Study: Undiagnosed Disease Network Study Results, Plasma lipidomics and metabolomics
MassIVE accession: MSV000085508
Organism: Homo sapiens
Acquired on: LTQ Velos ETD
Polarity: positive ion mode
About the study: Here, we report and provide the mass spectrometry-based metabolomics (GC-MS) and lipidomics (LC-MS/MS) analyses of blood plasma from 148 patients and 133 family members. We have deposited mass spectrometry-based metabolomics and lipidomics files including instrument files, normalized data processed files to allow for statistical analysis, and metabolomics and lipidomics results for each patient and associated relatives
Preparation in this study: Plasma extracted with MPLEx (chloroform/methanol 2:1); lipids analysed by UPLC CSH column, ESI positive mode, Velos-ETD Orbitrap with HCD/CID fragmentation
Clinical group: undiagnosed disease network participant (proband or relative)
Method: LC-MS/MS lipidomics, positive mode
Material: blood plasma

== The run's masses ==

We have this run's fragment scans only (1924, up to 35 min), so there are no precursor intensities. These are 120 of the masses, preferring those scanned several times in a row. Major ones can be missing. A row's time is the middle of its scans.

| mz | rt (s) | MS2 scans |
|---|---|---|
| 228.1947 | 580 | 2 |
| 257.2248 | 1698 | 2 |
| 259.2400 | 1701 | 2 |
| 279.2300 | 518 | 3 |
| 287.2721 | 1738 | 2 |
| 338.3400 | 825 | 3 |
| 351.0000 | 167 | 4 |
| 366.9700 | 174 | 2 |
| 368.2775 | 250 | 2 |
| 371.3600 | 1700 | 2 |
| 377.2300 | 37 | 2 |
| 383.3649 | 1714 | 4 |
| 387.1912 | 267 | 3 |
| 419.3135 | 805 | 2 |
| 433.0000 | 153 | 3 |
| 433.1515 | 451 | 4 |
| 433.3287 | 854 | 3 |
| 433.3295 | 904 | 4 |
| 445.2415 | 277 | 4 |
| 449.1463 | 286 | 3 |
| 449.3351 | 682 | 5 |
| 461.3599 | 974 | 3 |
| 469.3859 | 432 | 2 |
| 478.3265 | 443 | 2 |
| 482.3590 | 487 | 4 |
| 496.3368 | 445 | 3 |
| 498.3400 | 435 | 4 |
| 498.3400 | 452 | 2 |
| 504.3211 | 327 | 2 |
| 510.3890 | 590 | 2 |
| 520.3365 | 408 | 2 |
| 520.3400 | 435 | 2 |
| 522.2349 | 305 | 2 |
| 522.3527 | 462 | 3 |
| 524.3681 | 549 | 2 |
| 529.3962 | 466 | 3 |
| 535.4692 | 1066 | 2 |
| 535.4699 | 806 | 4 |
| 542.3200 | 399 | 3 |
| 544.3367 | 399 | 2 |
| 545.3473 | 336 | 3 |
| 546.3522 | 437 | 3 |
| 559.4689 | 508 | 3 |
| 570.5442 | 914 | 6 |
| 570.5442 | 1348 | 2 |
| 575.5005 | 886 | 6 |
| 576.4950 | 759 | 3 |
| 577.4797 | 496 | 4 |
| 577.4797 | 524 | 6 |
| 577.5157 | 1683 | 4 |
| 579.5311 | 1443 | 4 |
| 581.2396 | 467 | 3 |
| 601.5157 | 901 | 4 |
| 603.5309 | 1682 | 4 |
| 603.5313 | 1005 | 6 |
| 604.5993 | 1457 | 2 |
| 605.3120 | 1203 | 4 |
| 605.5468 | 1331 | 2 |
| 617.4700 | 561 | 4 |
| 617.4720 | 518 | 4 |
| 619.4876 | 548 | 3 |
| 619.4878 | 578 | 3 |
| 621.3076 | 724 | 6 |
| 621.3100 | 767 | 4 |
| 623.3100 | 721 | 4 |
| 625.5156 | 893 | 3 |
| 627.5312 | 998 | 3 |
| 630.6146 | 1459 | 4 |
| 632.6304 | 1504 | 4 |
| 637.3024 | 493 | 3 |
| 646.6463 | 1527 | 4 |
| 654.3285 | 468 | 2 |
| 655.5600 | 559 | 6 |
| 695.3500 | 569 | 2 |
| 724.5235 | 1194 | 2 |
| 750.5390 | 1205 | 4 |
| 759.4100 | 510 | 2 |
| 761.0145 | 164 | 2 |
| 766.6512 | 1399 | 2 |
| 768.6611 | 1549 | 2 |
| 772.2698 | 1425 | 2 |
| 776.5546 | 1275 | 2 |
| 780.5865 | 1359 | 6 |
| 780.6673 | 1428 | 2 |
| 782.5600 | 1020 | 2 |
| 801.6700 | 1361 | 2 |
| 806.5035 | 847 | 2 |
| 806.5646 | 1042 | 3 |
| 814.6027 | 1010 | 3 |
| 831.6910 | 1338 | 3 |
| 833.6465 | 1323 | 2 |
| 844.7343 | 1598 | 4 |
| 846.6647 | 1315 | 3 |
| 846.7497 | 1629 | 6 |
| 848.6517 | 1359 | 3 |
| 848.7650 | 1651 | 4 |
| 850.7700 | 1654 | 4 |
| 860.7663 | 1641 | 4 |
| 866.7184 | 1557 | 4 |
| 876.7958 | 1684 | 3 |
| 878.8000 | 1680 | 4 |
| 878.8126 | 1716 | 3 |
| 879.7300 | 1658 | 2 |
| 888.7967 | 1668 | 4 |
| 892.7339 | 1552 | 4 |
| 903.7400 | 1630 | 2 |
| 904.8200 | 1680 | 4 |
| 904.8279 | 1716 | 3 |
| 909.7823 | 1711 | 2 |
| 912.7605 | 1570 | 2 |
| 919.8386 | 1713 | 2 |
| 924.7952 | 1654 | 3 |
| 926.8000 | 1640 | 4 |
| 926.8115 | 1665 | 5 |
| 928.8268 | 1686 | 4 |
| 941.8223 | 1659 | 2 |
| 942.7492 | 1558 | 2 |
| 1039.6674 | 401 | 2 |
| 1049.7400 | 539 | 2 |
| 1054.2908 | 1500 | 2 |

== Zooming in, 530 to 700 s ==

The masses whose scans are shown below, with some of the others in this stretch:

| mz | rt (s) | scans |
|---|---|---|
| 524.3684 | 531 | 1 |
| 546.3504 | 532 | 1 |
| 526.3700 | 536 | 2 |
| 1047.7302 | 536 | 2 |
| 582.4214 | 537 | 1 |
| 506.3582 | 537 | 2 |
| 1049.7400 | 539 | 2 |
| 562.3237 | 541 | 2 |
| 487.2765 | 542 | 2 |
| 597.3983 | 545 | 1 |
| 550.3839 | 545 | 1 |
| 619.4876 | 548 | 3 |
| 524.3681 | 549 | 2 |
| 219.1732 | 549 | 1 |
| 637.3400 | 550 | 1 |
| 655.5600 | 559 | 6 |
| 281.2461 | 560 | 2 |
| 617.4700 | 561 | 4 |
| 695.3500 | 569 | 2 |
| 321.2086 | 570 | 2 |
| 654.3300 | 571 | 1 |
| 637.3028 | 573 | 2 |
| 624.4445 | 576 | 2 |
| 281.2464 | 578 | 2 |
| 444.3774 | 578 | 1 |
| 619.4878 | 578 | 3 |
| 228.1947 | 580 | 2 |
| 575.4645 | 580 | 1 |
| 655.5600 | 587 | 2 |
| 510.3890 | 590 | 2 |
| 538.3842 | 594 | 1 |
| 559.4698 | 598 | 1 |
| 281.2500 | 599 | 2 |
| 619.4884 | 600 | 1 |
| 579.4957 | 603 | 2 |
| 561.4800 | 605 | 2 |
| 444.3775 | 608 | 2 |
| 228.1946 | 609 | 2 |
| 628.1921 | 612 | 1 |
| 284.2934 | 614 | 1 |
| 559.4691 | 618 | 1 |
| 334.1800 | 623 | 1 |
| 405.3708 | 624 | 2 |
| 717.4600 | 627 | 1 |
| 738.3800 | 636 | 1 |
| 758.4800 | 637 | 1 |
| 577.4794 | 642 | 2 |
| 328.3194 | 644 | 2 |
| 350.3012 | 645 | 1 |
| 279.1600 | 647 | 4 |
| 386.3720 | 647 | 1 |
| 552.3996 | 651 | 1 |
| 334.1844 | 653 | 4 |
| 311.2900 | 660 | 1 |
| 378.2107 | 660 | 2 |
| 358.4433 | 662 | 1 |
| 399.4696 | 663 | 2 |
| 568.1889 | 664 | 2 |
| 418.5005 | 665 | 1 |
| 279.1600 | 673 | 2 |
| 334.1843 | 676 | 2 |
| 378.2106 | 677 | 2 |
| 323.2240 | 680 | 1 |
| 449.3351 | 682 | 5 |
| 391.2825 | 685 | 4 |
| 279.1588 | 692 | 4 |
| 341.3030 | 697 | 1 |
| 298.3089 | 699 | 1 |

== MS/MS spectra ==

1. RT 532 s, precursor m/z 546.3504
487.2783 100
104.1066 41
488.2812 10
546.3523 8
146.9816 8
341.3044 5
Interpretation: Lipid LPC 18:0 (C26H54NO7P, [M+Na]+), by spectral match.
Fragment ions:
546.3523: C26H54NNaO7P+ (precursor)
487.2783: C23H45NaO7P+ (loss of C3H9N)
341.3044: C21H41O3+
146.9816: C2H5NaO4P+
104.1066: C5H14NO+

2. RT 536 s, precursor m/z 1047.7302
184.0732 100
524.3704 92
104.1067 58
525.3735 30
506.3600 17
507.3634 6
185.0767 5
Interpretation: Comes out with scan 1, and the two masses fit one molecule, C26H54NO7P, as [M+Na]+ there and [2M+H]+ here. So this ion is probably C52H109N2O14P2+.
Fragment ions:
184.0732: C5H15NO4P+
104.1067: C5H14NO+

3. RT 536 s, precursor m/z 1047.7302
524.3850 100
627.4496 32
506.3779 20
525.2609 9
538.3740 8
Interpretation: Comes out with scan 1, and together they fit one molecule, C26H54NO7P, as [M+Na]+ there and [2M+H]+ here. That would make the ion C52H109N2O14P2+.

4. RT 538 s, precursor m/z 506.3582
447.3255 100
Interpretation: Best ion formula, uncertain: C26H53NO6P+. This ion alone may not settle the call.

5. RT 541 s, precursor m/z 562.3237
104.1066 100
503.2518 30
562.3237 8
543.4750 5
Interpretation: A weak lead: LPC 18:0, C26H54NO7P, [M+K]+. (p = 0.68).
Fragment ions:
562.3237: C26H54KNO7P+ (precursor)
503.2518: C23H45KO7P+ (loss of C3H9N)
104.1066: C5H14NO+

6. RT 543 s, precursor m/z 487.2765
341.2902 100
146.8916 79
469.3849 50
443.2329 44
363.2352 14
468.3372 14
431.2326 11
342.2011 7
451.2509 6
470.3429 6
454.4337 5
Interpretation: Best ion formula, uncertain: C23H45NaO7P+. A better scan would help confirm this.

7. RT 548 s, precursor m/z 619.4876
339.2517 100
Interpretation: Best ion formula, uncertain: C36H68NaO6+. A better scan would help confirm this. (p = 0.82).
Fragment ions:
339.2517: C20H35O4+

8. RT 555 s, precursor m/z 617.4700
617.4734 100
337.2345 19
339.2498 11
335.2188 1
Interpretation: Best ion formula, uncertain: C36H66NaO6+. (p = 0.68).
Fragment ions:
617.4734: C36H66NaO6+ (precursor)
339.2498: C18H36NaO4+
337.2345: C18H34NaO4+
335.2188: C18H32NaO4+

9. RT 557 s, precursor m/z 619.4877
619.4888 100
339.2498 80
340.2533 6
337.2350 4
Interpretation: Best ion formula, uncertain: C36H68NaO6+. (p = 0.61).
Fragment ions:
619.4888: C36H68NaO6+ (precursor)
339.2498: C18H36NaO4+
337.2350: C18H34NaO4+

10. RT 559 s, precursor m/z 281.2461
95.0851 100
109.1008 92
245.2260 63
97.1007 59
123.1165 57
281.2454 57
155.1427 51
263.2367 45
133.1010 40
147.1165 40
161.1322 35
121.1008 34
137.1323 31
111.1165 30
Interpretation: Ion formula C18H33O2+; adduct and structure open. (p = 1.00).
Fragment ions:
281.2454: C18H33O2+ (precursor)
263.2367: C18H31O+ (loss of H2O)
245.2260: C18H29+ (loss of 2 H2O)
155.1427: C10H19O+
147.1165: C11H15+
137.1323: C10H17+
133.1010: C10H13+
123.1165: C9H15+
121.1008: C9H13+
111.1165: C8H15+
109.1008: C8H13+
97.1007: C7H13+
95.0851: C7H11+

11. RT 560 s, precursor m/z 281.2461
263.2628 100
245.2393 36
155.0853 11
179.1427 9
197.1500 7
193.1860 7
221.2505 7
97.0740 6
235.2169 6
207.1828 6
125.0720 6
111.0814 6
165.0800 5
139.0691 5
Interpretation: Best ion formula, uncertain: C18H33O2+. Much of the strong signal is not assigned to this ion.

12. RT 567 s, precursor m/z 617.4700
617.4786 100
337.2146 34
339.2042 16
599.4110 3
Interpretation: Formula candidates: C33H65N2O8+, score 0.09. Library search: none.

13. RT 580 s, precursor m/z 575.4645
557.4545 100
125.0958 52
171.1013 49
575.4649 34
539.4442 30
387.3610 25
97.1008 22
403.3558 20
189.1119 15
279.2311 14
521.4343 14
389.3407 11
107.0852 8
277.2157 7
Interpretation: Ion formula C36H63O5+; adduct and structure open. (p = 0.96).
Fragment ions:
575.4649: C36H63O5+ (precursor)
557.4545: C36H61O4+ (loss of H2O)
539.4442: C36H59O3+ (loss of 2 H2O)
521.4343: C36H57O2+ (loss of 3 H2O)
403.3558: C27H47O2+
389.3407: C26H45O2+
387.3610: C27H47O+
279.2311: C18H31O2+
277.2157: C18H29O2+
189.1119: C9H17O4+
171.1013: C9H15O3+
125.0958: C8H13O+
107.0852: C8H11+
97.1008: C7H13+

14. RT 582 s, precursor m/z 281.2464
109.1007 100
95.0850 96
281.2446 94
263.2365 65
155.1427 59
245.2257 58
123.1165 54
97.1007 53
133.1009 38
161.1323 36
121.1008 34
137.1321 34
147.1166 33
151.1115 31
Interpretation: Ion formula C18H33O2+; adduct and structure open. (p = 1.00).
Fragment ions:
281.2446: C18H33O2+ (precursor)
263.2365: C18H31O+ (loss of H2O)
245.2257: C18H29+ (loss of 2 H2O)
155.1427: C10H19O+
151.1115: C10H15O+
147.1166: C11H15+
137.1321: C10H17+
133.1009: C10H13+
123.1165: C9H15+
121.1008: C9H13+
109.1007: C8H13+
97.1007: C7H13+
95.0850: C7H11+

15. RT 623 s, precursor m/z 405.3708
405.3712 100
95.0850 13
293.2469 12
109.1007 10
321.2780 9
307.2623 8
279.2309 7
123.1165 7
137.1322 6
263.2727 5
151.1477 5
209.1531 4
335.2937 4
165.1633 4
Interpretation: Best ion formula, uncertain: C27H49O2+. (p = 0.80).
Fragment ions:
405.3712: C27H49O2+ (precursor)
335.2937: C22H39O2+ (loss of C5H10)
321.2780: C21H37O2+ (loss of C6H12)
307.2623: C20H35O2+ (loss of C7H14)
293.2469: C19H33O2+
279.2309: C18H31O2+
263.2727: C19H35+
209.1531: C13H21O2+
165.1633: C12H21+
151.1477: C11H19+
137.1322: C10H17+
123.1165: C9H15+
109.1007: C8H13+
95.0850: C7H11+

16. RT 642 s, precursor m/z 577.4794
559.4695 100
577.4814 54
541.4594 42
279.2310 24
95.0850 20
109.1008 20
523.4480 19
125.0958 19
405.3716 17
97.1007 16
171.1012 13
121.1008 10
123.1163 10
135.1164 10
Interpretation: Ion formula C36H65O5+; adduct and structure open. (p = 0.98).
Fragment ions:
577.4814: C36H65O5+ (precursor)
559.4695: C36H63O4+ (loss of H2O)
541.4594: C36H61O3+ (loss of 2 H2O)
523.4480: C36H59O2+ (loss of 3 H2O)
405.3716: C27H49O2+
279.2310: C18H31O2+
171.1012: C9H15O3+
135.1164: C10H15+
125.0958: C8H13O+
123.1163: C9H15+
121.1008: C9H13+
109.1008: C8H13+
97.1007: C7H13+
95.0850: C7H11+

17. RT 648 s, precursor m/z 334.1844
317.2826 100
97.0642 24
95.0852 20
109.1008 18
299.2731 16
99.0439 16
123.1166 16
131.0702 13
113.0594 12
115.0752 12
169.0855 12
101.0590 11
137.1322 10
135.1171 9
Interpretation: Best ion formula, uncertain: C15H28NO7+. The call may need more than this one scan. (p = 0.81).
Fragment ions:
169.0855: C9H13O3+
137.1322: C10H17+
135.1171: C10H15+
131.0702: C6H11O3+
123.1166: C9H15+
115.0752: C6H11O2+
113.0594: C6H9O2+
109.1008: C8H13+
101.0590: C5H9O2+
99.0439: C5H7O2+
97.0642: C6H9O+
95.0852: C7H11+

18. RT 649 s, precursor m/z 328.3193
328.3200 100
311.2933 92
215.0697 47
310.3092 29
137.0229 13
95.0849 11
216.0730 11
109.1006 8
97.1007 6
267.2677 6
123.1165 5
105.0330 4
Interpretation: [M+H]+ of C20H41NO2; probably NAE 18:0, CCCCCCCCCCCCCCCCCC(=O)NCCO or a near isomer. (p = 0.72).
Fragment ions:
328.3200: C20H42NO2+ (precursor)
311.2933: C20H39O2+ (loss of NH3)
310.3092: C20H40NO+ (loss of H2O)
267.2677: C18H35O+ (loss of C2H7NO)
123.1165: C9H15+
109.1006: C8H13+
97.1007: C7H13+
95.0849: C7H11+

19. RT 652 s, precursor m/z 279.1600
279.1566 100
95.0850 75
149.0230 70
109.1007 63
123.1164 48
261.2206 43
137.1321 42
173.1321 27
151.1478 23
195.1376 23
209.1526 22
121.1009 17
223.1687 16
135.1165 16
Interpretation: Formula candidates: C13H27O4S+, score 0.70. If right, neutral C13H26O4S, [M+H]+. Under C13H27O4S+: fragments: 209.1526 C13H21O2+, 195.1376 C12H19O2+, 173.1321 C13H17+, 151.1478 C11H19+, 137.1321 C10H17+, 135.1165 C10H15+, 123.1164 C9H15+, 121.1009 C9H13+, 109.1007 C8H13+, 95.0850 C7H11+. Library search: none.

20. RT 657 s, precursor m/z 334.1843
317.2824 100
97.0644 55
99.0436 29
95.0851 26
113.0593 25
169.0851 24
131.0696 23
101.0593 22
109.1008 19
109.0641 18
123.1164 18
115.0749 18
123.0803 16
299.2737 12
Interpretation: Best ion formula, uncertain: C15H28NO7+. The call may need more than this one scan. (p = 0.82).
Fragment ions:
169.0851: C9H13O3+
131.0696: C6H11O3+
123.1164: C9H15+
123.0803: C8H11O+
115.0749: C6H11O2+
113.0593: C6H9O2+
109.1008: C8H13+
109.0641: C7H9O+
101.0593: C5H9O2+
99.0436: C5H7O2+
97.0644: C6H9O+
95.0851: C7H11+

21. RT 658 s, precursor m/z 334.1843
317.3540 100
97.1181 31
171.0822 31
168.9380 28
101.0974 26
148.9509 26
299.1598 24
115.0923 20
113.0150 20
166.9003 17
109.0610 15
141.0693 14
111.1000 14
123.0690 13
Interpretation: Small ions: 141.0693 C11H9+. No confident formula. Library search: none.

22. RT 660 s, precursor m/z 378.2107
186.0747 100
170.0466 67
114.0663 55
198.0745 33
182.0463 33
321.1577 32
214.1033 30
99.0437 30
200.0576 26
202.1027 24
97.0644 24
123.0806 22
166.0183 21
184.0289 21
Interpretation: Small ions: 123.0806 C8H11O+, 114.0663 C4H8N3O+, 99.0437 C5H7O2+, 97.0644 C6H9O+. No confident formula. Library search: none.

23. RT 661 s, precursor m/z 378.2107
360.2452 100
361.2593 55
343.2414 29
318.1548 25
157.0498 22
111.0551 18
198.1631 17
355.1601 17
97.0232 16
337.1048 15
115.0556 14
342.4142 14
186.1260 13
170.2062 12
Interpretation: Small ions: 111.0551 C5H7N2O+. No confident formula. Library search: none.

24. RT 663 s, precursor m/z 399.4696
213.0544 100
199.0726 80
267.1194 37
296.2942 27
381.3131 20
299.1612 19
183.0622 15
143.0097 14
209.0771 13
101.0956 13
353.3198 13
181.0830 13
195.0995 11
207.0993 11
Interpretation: Small ions: 101.0956 C6H13O+. No confident formula. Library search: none.

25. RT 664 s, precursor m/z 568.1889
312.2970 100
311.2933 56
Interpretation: Likely siloxane background ion. A better scan would help confirm this. (p = 0.93)

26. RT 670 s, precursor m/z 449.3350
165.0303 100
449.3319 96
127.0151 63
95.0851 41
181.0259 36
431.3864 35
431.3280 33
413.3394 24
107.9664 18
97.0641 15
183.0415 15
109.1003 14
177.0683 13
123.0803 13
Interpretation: Small ions: 123.0803 C8H11O+, 109.1003 C8H13+, 97.0641 C6H9O+, 95.0851 C7H11+. Formula candidates: C24H50O5P+, score 0.10. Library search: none.

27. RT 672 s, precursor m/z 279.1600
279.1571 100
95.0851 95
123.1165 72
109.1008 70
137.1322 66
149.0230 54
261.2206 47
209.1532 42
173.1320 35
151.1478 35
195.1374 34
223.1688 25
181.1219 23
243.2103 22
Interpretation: Formula candidates: C13H27O4S+, score 0.72. If right, neutral C13H26O4S, [M+H]+. Under C13H27O4S+: fragment formulas: 209.1532 C13H21O2+, 195.1374 C12H19O2+, 181.1219 C11H17O2+, 173.1320 C13H17+, 151.1478 C11H19+, 137.1322 C10H17+, 123.1165 C9H15+, 109.1008 C8H13+, 95.0851 C7H11+. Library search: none.

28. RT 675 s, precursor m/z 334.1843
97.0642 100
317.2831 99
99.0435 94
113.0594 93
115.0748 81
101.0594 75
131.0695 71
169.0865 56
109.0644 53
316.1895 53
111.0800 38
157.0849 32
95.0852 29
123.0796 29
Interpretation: Small ions: 131.0695 C6H11O3+, 123.0796 C8H11O+, 115.0748 C6H11O2+, 113.0594 C6H9O2+, 111.0800 C7H11O+, 109.0644 C7H9O+, 101.0594 C5H9O2+, 99.0435 C5H7O2+, 97.0642 C6H9O+, 95.0852 C7H11+. No confident formula. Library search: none.

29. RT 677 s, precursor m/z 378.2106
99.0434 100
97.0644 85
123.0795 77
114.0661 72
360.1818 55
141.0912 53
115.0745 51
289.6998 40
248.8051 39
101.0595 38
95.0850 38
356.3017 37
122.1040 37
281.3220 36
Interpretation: Best ion formula, uncertain: C17H32NO8+. The call may need more than this one scan. (p = 0.53).
Fragment ions:
141.0912: C8H13O2+
123.0795: C8H11O+
115.0745: C6H11O2+
101.0595: C5H9O2+
99.0434: C5H7O2+
97.0644: C6H9O+
95.0850: C7H11+

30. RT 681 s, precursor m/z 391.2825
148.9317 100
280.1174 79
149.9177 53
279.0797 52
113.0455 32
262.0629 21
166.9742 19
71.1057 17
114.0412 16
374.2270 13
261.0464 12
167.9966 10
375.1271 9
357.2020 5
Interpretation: Best ion formula, uncertain: C24H39O4+. A better scan would help confirm this. Much of the strong signal is not assigned to this ion.

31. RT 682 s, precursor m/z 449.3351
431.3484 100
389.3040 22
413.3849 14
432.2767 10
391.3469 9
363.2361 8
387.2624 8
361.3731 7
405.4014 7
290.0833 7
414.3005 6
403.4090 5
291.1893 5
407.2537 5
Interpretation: Best ion formula, uncertain: C26H45N2O4+. A better scan would help confirm this. Much of the strong signal is not assigned to this ion.

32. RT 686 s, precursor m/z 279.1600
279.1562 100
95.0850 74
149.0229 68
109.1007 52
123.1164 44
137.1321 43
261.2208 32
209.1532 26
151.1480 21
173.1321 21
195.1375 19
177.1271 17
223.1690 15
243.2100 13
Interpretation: Formula candidates: C13H27O4S+, score 0.73. If right, neutral C13H26O4S, [M+H]+. Under C13H27O4S+: assigned product ions: 209.1532 C13H21O2+, 195.1375 C12H19O2+, 177.1271 C12H17O+, 173.1321 C13H17+, 151.1480 C11H19+, 137.1321 C10H17+, 123.1164 C9H15+, 109.1007 C8H13+, 95.0850 C7H11+. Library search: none.

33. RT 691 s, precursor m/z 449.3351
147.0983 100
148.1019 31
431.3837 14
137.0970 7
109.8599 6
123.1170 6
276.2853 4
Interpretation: Best ion formula, uncertain: C26H45N2O4+. A better scan would help confirm this. Much of the strong signal is not assigned to this ion.

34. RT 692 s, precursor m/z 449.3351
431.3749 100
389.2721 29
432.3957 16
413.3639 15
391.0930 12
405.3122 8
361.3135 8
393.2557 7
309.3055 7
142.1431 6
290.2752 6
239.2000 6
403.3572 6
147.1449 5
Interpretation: Best ion formula, uncertain: C26H45N2O4+. A better scan would help confirm this. Much of the strong signal is not assigned to this ion.

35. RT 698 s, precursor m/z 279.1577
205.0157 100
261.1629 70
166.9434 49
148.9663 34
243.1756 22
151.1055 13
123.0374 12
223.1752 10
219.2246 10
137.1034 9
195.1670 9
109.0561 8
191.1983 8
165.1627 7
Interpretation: Ion formula C16H23O4+; adduct and structure open. A better scan would help confirm this. Much of the strong signal is not assigned to this ion.

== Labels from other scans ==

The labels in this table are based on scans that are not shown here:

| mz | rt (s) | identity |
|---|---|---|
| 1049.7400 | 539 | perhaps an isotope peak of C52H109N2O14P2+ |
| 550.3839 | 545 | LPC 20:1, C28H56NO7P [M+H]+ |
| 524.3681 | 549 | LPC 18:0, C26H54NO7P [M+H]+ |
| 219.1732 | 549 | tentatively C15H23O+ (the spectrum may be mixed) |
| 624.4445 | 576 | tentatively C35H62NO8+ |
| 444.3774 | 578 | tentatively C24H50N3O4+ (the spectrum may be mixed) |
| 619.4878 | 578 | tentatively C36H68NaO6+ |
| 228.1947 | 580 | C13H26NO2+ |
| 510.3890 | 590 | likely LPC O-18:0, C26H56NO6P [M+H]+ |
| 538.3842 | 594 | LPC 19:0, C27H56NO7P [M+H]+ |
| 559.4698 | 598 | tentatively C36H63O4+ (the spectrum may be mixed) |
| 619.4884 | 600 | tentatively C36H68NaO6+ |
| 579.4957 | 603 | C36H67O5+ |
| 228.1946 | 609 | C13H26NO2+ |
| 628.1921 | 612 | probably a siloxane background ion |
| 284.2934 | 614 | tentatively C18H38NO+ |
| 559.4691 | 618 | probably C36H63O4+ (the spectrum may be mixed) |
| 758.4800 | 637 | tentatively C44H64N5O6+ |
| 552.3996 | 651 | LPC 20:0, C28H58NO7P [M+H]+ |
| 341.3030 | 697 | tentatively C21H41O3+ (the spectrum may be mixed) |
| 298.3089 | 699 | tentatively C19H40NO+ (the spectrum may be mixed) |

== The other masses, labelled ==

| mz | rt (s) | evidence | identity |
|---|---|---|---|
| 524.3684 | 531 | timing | probably [M+H]+ of the molecule that gives 546.3504 (putatively LPC 18:0) |
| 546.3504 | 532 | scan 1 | putatively LPC 18:0, C26H54NO7P [M+Na]+ |
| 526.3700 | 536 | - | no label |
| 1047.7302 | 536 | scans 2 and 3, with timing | probably [2M+H]+ of the molecule that gives 546.3504 (putatively LPC 18:0) |
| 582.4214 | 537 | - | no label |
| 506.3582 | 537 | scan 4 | tentatively C26H53NO6P+ |
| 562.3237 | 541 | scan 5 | tentatively LPC 18:0, C26H54NO7P [M+K]+ |
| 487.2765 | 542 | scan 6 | tentatively C23H45NaO7P+ |
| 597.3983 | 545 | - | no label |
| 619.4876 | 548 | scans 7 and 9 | tentatively C36H68NaO6+ |
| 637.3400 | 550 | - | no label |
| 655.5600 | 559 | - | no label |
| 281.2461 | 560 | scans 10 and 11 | C18H33O2+ |
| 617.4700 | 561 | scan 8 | tentatively C36H66NaO6+ |
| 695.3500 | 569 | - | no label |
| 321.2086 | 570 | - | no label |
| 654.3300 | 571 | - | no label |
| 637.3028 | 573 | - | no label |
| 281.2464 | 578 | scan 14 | C18H33O2+ |
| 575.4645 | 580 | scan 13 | C36H63O5+ |
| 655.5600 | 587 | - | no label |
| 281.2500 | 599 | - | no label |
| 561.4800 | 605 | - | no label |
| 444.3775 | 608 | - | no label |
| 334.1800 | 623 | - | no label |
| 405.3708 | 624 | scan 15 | tentatively C27H49O2+ |
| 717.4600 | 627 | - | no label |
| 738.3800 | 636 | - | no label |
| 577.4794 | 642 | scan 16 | C36H65O5+ |
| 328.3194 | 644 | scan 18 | likely NAE 18:0 or an isomer, C20H41NO2 [M+H]+ |
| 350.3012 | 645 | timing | probably [M+Na]+ of the molecule that gives 328.3194 (likely NAE 18:0 or an isomer) |
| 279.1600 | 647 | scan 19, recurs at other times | no label (perhaps background, or a peak's tail) |
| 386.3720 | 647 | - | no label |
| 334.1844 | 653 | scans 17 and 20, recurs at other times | tentatively C15H28NO7+ (perhaps background, or a peak's tail) |
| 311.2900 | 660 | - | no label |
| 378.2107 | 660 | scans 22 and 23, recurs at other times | no label (perhaps background, or a peak's tail) |
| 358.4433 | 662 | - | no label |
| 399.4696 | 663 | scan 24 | no label |
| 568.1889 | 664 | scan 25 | probably a siloxane background ion |
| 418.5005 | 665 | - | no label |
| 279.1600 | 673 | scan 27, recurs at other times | no label (perhaps background, or a peak's tail) |
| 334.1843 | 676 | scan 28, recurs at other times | no label (perhaps background, or a peak's tail) |
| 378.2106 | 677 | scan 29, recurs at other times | tentatively C17H32NO8+ (perhaps background, or a peak's tail) |
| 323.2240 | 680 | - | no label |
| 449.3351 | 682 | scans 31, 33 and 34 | tentatively C26H45N2O4+ (the spectrum may be mixed) |
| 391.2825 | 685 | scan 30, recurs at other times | tentatively C24H39O4+ (the spectrum may be mixed) (perhaps background, or a peak's tail) |
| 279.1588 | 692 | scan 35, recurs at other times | probably C16H23O4+ (the spectrum may be mixed) (perhaps background, or a peak's tail) |

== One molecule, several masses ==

- At 532 s, 3 masses probably come from one molecule, putatively LPC 18:0 (C26H54NO7P): 546.3504 [M+Na]+, 524.3684 [M+H]+ and 1047.7302 [2M+H]+.
- At 644 s, 2 masses probably come from one molecule, likely NAE 18:0 or an isomer (C20H41NO2): 328.3194 [M+H]+ and 350.3012 [M+Na]+.